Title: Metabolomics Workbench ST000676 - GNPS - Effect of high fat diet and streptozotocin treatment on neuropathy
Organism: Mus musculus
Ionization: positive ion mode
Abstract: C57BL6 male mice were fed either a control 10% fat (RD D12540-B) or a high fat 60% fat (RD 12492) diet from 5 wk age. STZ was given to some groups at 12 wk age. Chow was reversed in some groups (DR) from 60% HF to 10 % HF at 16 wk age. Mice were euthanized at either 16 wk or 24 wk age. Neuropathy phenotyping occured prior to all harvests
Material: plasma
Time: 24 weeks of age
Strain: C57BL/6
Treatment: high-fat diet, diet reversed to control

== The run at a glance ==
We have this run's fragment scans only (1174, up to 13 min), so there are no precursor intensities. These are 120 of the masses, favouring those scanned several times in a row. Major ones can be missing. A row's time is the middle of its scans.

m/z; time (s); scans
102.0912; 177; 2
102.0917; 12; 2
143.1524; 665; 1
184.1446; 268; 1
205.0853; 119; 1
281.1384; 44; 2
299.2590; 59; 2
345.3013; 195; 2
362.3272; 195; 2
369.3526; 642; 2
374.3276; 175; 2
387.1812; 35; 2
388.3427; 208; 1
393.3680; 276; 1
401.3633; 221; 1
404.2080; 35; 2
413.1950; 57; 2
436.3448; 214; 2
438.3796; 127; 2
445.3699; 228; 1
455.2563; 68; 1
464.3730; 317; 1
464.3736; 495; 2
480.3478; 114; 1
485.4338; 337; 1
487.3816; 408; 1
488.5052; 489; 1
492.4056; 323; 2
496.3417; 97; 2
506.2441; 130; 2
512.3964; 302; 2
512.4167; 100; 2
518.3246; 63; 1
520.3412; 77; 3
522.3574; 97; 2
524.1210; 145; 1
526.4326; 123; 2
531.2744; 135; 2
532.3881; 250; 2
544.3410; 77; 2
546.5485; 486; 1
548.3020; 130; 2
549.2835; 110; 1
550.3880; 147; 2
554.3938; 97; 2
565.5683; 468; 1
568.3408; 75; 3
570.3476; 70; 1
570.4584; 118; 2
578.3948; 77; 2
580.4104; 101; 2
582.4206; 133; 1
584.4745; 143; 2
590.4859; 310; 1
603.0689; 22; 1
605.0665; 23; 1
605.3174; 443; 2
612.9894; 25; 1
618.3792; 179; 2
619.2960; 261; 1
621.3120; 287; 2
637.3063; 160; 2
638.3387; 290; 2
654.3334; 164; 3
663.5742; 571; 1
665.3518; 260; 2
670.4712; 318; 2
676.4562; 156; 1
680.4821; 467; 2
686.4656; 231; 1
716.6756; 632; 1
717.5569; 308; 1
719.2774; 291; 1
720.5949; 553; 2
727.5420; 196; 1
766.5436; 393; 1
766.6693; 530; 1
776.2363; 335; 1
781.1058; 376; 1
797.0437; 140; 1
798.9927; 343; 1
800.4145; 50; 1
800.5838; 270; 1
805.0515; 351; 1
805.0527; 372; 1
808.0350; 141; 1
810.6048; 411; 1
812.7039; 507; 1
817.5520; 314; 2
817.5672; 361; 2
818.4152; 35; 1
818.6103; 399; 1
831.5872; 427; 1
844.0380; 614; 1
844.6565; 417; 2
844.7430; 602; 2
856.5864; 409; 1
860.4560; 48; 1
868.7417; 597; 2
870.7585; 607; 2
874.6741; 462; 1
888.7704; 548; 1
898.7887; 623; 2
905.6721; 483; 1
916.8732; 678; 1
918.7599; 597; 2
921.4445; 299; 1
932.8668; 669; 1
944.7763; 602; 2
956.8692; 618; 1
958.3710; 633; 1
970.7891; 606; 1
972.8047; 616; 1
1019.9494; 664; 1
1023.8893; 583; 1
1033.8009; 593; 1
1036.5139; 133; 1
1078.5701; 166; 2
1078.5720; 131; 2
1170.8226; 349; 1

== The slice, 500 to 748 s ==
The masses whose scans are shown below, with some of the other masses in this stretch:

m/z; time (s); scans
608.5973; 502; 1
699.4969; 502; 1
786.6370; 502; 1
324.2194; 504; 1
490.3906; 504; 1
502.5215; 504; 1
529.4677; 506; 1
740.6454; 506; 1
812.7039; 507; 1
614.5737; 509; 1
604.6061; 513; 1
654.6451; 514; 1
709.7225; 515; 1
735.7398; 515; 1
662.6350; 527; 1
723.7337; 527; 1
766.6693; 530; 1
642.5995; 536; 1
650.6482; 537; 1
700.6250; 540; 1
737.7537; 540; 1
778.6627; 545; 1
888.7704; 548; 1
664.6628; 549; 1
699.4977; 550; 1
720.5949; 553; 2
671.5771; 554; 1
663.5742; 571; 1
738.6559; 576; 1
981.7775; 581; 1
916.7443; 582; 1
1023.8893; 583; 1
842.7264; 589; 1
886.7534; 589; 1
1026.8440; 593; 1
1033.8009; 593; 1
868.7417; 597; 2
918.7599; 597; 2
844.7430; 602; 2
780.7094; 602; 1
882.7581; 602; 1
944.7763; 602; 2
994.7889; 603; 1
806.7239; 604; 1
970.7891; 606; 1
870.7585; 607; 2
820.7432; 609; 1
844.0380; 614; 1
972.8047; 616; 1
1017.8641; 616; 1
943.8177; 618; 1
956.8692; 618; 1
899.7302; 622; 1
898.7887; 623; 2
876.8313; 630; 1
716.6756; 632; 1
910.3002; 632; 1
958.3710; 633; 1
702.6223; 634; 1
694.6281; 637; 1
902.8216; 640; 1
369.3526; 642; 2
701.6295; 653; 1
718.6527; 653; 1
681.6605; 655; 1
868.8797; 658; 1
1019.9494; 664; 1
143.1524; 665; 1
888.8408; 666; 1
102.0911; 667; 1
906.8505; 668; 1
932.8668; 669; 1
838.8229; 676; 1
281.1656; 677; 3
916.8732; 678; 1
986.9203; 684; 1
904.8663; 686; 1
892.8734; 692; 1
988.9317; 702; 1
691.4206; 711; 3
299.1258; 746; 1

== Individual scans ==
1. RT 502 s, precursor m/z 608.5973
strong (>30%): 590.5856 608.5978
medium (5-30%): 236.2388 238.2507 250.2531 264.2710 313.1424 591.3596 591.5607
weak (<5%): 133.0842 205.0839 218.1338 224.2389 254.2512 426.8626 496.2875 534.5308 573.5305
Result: Ion C39H78NO3+, likely [M+H]+ of C39H77NO3; structure open. A better scan would help confirm this.
Peak assignments:
- 238.2507 C16H32N+
- 250.2531 C17H32N+
- 590.5856 C39H76NO2+ (loss of H2O)
- 608.5978 C39H78NO3+ (precursor)

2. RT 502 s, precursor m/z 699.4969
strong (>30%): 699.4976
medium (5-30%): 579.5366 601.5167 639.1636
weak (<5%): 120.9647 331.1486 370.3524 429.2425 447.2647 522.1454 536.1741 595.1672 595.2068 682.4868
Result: Ion C37H73NaO8P+, likely [M+Na]+ of C37H73O8P; structure open.
Peak assignments:
- 601.5167 C37H70NaO4+ (loss of H3PO4)
- 699.4976 C37H73NaO8P+ (precursor)

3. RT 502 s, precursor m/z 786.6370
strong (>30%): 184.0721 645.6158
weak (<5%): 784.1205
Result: Best ion formula, uncertain: C45H89NO7P+.
Peak assignments:
- 184.0721 C5H15NO4P+
- 645.6158 C43H81O3+

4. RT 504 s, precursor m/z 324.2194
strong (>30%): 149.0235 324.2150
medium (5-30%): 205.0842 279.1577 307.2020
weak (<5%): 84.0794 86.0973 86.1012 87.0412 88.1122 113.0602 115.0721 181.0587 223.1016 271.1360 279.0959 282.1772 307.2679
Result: Composition C18H30NO4+; not identified further. A better scan would help confirm this.
Peak assignments:
- 86.0973 C5H12N+
- 88.1122 C5H14N+
- 113.0602 C6H9O2+
- 149.0235 C8H5O3+
- 279.1577 C16H23O4+ (loss of C2H7N)
- 324.2150 C18H30NO4+ (precursor)

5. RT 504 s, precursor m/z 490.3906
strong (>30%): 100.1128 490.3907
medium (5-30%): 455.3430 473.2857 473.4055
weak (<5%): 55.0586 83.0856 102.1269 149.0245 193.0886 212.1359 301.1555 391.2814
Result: Ion C30H52NO4+, likely [M+H]+ of C30H51NO4; structure open. A better scan would help confirm this.
Peak assignments:
- 83.0856 C6H11+
- 100.1128 C6H14N+
- 102.1269 C6H16N+
- 391.2814 C24H39O4+ (loss of C6H13N)
- 490.3907 C30H52NO4+ (precursor)

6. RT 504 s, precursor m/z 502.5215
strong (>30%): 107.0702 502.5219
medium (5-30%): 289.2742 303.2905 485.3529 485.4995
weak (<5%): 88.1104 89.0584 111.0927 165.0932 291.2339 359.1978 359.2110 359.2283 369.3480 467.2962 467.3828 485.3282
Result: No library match. No confident formula. Small ions: 111.0927 C6H11N2+, 107.0702 C4H11O3+, 89.0584 C4H9O2+.

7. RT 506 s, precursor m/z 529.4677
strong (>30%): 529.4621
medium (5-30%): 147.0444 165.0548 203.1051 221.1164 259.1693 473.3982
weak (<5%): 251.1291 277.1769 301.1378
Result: Tentatively CCCCCCCCCCCCCCCCCCOC(=O)C=Cc1cc(C(C)(C)C)c(O)c(C(C)(C)C)c1 or a related isomer (C35H60O3, [M+H]+).
Peak assignments:
- 147.0444 C9H7O2+
- 165.0548 C9H9O3+
- 203.1051 C13H15O2+
- 221.1164 C13H17O3+
- 259.1693 C17H23O2+
- 473.3982 C31H53O3+ (loss of C4H8)
- 529.4621 C35H61O3+ (precursor)

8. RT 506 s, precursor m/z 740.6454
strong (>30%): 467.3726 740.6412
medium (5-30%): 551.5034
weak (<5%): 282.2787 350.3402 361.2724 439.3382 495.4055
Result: Best ion formula, uncertain: C44H86NO7+.
Peak assignments:
- 282.2787 C18H36NO+
- 467.3726 C28H51O5+
- 551.5034 C35H67O4+
- 740.6412 C44H86NO7+ (precursor)

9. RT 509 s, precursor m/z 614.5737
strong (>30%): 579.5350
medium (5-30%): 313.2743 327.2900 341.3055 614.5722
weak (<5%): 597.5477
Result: Best ion formula, uncertain: C37H76NO5+.
Peak assignments:
- 313.2743 C19H37O3+
- 327.2900 C20H39O3+
- 341.3055 C21H41O3+
- 579.5350 C37H71O4+ (loss of H2O + NH3)
- 614.5722 C37H76NO5+ (precursor)

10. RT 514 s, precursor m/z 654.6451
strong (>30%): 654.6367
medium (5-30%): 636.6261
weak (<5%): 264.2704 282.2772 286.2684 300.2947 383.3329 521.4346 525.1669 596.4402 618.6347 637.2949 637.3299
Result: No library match. Ranked ion formulas (unconfirmed): C41H84NO4+ 0.22.

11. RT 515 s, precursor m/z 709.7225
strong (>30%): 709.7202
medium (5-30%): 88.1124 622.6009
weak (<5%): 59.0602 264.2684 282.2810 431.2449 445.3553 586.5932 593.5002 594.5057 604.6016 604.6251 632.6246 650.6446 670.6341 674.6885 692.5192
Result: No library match. Ranked ion formulas (unconfirmed): C45H93N2O3+ 0.09. Small ions: 88.1124 C5H14N+, 59.0602 C2H7N2+.

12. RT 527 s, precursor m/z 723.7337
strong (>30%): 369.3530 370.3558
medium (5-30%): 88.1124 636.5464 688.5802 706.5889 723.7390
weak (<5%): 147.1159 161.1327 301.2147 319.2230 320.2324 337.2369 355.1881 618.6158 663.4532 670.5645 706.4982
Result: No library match. Ranked ion formulas (unconfirmed): C46H95N2O3+ 0.19. Small ions: 88.1124 C5H14N+.

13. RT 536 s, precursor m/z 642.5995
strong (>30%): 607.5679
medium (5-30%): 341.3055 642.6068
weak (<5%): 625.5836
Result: Best ion formula, uncertain: C39H80NO5+.
Peak assignments:
- 341.3055 C21H41O3+
- 607.5679 C39H75O4+ (loss of H2O + NH3)
- 642.6068 C39H80NO5+ (precursor)

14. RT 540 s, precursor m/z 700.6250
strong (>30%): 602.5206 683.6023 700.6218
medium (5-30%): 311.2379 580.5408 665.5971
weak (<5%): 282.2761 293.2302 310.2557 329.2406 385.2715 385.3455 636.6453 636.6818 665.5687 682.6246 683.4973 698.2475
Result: Best ion formula, uncertain: C43H83NNaO4+. Another ion of the same compound would help confirm this.
Peak assignments:
- 311.2379 C22H31O+
- 385.3455 C25H46NaO+
- 700.6218 C43H83NNaO4+ (precursor)

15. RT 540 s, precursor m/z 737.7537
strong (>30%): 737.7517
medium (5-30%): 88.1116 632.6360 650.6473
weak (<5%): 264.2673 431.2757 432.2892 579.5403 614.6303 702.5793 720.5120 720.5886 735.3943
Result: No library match. Ranked ion formulas (unconfirmed): C47H97N2O3+ 0.37. Small ions: 88.1116 C5H14N+.

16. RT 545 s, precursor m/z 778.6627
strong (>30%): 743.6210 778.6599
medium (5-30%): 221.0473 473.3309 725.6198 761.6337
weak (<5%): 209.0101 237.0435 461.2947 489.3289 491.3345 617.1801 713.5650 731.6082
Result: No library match. No confident formula. Neutral losses: NH3 to 761.6337, H2O + NH3 to 743.6210.

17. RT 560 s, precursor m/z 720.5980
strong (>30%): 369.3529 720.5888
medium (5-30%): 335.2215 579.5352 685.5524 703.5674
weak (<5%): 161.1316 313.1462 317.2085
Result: Tentatively CCCCCC(O)C=CC1C(=O)C=CC1CC=CCCCC(=O)OC1CCC2(C)C(=CCC3C2CCC2(C)C(C(C)CCCC(C)C)CCC32)C1 (C47H74O4, [M+NH4]+).
Peak assignments:
- 335.2215 C20H31O4+
- 369.3529 C27H45+
- 579.5352 C37H71O4+
- 685.5524 C47H73O3+ (loss of H2O + NH3)
- 703.5674 C47H75O4+ (loss of NH3)
- 720.5888 C47H78NO4+ (precursor)
Structure candidates for C47H74O4 [M+NH4]+, most likely first:
- 0.62 CCCCCC(O)C=CC1C(=O)C=CC1CC=CCCCC(=O)OC1CCC2(C)C(=CCC3C2CCC2(C)C(C(C)CCCC(C)C)CCC32)C1
- 0.38 other

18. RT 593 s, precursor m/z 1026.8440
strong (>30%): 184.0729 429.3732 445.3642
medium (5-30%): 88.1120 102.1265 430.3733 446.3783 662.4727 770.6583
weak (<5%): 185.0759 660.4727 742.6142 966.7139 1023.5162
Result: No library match. No confident formula. Small ions: 102.1265 C6H16N+, 88.1120 C5H14N+.

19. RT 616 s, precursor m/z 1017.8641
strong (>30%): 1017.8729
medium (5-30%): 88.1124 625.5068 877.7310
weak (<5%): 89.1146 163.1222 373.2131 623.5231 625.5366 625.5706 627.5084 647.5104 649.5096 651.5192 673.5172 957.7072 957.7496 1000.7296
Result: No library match. No confident formula. Small ions: 163.1222 C10H15N2+, 88.1124 C5H14N+.

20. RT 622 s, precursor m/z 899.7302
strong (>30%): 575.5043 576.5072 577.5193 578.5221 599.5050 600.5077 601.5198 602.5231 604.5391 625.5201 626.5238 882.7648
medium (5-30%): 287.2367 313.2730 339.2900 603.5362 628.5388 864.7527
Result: Best ion formula, uncertain: C54H100NaO8+. Another ion of the same compound would help confirm this.
Peak assignments:
- 287.2367 C20H31O+
- 313.2730 C19H37O3+
- 339.2900 C21H39O3+
- 599.5050 C39H67O4+
- 603.5362 C39H71O4+
- 625.5201 C39H70NaO4+
- 626.5238 C39H71NaO4+•

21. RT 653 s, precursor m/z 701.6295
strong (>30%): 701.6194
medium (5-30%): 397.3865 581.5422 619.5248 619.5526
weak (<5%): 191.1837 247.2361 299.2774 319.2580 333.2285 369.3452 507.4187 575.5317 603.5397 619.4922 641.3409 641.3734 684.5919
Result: Best ion formula, uncertain: C49H81O2+. Another ion of the same compound would help confirm this.

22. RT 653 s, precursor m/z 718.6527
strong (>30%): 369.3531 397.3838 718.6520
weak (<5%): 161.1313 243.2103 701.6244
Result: Lipid: CE 22:4 (C49H80O2, [M+NH4]+).
Peak assignments:
- 369.3531 C27H45+
- 397.3838 C29H49+
- 718.6520 C49H84NO2+ (precursor)

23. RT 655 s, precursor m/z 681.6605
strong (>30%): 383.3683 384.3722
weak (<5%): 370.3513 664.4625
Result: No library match. Ranked ion formulas (unconfirmed): C47H85O2+ 0.55. The first would be C47H84O2 as [M+H]+.

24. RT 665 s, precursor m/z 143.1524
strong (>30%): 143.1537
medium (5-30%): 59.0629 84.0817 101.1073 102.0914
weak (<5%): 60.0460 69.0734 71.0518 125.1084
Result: Ion C8H19N2+, likely [M+H]+ of C8H18N2; structure open.

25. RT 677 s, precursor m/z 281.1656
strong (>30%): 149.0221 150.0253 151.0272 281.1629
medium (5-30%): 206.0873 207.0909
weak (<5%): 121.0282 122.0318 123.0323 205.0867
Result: Best ion formula, uncertain: C16H23O4+. What was isolated is the M+2 isotope of that ion.

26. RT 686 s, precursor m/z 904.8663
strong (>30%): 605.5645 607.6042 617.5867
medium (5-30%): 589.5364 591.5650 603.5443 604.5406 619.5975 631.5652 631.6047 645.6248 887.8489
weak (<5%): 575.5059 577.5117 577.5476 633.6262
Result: Best ion formula, uncertain: C58H114NO5+. A better scan would help confirm this.
Peak assignments:
- 604.5406 C39H72O4+•
- 607.6042 C40H79O3+
- 617.5867 C41H77O3+
- 619.5975 C41H79O3+
- 631.6047 C42H79O3+

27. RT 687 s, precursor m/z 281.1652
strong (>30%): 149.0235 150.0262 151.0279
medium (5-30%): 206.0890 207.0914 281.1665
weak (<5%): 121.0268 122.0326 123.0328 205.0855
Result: Best ion formula, uncertain: C16H23O4+. What was isolated is the M+2 isotope of that ion.

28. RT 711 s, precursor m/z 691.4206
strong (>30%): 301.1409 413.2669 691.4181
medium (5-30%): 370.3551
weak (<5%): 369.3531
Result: Best ion formula, uncertain: C40H60NaO8+. A better scan would help confirm this.
Peak assignments:
- 369.3531 C27H45+
- 691.4181 C40H60NaO8+ (precursor)

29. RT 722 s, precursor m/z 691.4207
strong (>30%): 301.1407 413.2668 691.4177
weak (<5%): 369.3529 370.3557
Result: Best ion formula, uncertain: C40H60NaO8+. A better scan would help confirm this.

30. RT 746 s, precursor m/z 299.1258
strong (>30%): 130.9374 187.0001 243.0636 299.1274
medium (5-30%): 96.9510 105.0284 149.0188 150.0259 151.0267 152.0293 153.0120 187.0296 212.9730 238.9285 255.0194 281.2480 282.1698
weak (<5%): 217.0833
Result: Ion C12H28O2PS2+, likely [M+H]+ of C12H27O2PS2; structure open. A better scan would help confirm this.
Peak assignments:
- 96.9510 H2O2PS+
- 130.9374 H4O2PS2+
- 153.0120 C4H10O2PS+
- 187.0001 C4H12O2PS2+
- 243.0636 C8H20O2PS2+ (loss of C4H8)
- 299.1274 C12H28O2PS2+ (precursor)
Structure candidates for C12H27O2PS2 [M+H]+, most likely first:
- 0.14 1-bis(butylsulfanyl)phosphoryloxybutane, CCCCOP(=O)(SCCCC)SCCCC
- 0.10 CC(C)COP(=O)(SCC(C)C)SCC(C)C
- 0.03 2-bis(butan-2-ylsulfanyl)phosphoryloxybutane, CCC(C)OP(=O)(SC(C)CC)SC(C)CC
- 0.73 other

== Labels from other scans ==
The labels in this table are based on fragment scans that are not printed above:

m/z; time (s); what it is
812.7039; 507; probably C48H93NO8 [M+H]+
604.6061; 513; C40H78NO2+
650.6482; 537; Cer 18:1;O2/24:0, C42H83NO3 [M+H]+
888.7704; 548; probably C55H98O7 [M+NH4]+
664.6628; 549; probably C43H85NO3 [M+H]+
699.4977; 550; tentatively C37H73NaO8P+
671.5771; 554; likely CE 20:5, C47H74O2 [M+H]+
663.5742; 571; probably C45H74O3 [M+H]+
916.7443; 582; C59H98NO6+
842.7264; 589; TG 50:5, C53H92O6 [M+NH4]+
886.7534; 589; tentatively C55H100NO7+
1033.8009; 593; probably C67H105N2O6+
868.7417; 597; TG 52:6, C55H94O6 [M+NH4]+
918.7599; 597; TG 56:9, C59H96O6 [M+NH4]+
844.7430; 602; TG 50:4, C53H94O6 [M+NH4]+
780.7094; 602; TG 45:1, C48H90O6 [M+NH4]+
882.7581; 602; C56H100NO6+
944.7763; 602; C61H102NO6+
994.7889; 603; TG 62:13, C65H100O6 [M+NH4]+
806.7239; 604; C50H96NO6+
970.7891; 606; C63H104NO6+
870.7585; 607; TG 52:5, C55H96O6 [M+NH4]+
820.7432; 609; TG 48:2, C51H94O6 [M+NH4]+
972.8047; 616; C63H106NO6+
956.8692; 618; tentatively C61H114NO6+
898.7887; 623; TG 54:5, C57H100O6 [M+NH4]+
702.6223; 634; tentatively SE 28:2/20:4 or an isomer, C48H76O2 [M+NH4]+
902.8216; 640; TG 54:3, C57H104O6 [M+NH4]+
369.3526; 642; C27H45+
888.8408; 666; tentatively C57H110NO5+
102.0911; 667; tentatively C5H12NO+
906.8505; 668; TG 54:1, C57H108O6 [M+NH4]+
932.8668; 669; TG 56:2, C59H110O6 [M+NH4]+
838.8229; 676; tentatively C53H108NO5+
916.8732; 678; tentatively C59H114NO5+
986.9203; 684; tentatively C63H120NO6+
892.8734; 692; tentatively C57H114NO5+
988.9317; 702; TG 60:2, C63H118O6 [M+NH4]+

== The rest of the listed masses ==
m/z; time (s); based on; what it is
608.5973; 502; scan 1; probably C39H77NO3 [M+H]+
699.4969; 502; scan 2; probably C37H73O8P [M+Na]+
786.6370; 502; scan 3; tentatively C45H89NO7P+
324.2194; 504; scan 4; probably C18H30NO4+
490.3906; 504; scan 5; probably C30H51NO4 [M+H]+
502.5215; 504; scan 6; unassigned
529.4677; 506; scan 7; tentatively CCCCCCCCCCCCCCCCCCOC(=O)C=Cc1cc(C(C)(C)C)c(O)c(C(C)(C)C)c1 or an isomer, C35H60O3 [M+H]+, usually a lab contaminant
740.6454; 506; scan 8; tentatively C44H86NO7+
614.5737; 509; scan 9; tentatively C37H76NO5+
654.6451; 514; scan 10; unassigned
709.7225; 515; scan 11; unassigned
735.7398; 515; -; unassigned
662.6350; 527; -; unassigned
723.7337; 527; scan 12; unassigned
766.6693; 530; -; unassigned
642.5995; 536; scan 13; tentatively C39H80NO5+
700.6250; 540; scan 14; tentatively C43H83NNaO4+
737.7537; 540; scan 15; unassigned
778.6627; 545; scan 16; unassigned
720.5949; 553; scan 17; tentatively CCCCCC(O)C=CC1C(=O)C=CC1CC=CCCCC(=O)OC1CCC2(C)C(=CCC3C2CCC2(C)C(C(C)CCCC(C)C)CCC32)C1, C47H74O4 [M+NH4]+
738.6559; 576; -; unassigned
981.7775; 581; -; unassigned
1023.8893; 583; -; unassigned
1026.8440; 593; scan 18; unassigned
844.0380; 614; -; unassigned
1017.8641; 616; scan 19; unassigned
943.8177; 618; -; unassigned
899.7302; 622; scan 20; tentatively C54H100NaO8+
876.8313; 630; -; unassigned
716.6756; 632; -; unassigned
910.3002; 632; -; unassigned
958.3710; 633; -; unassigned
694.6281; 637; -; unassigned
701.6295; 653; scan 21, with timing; probably [M+H]+ of the molecule that gives 718.6527 (CE 22:4)
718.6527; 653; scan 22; CE 22:4, C49H80O2 [M+NH4]+
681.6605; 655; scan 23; unassigned
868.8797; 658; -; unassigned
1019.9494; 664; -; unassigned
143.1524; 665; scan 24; probably C8H18N2 [M+H]+
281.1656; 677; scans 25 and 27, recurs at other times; perhaps an isotope peak of C16H23O4+ (perhaps background, or a peak's tail)
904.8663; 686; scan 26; tentatively C58H114NO5+
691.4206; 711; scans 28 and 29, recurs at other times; tentatively C40H60NaO8+ (perhaps background, or a peak's tail)
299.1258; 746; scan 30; probably C12H27O2PS2 [M+H]+

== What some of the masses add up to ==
- At 653 s, 2 masses probably come from one molecule, CE 22:4 (C49H80O2): 718.6527 [M+NH4]+ and 701.6295 [M+H]+.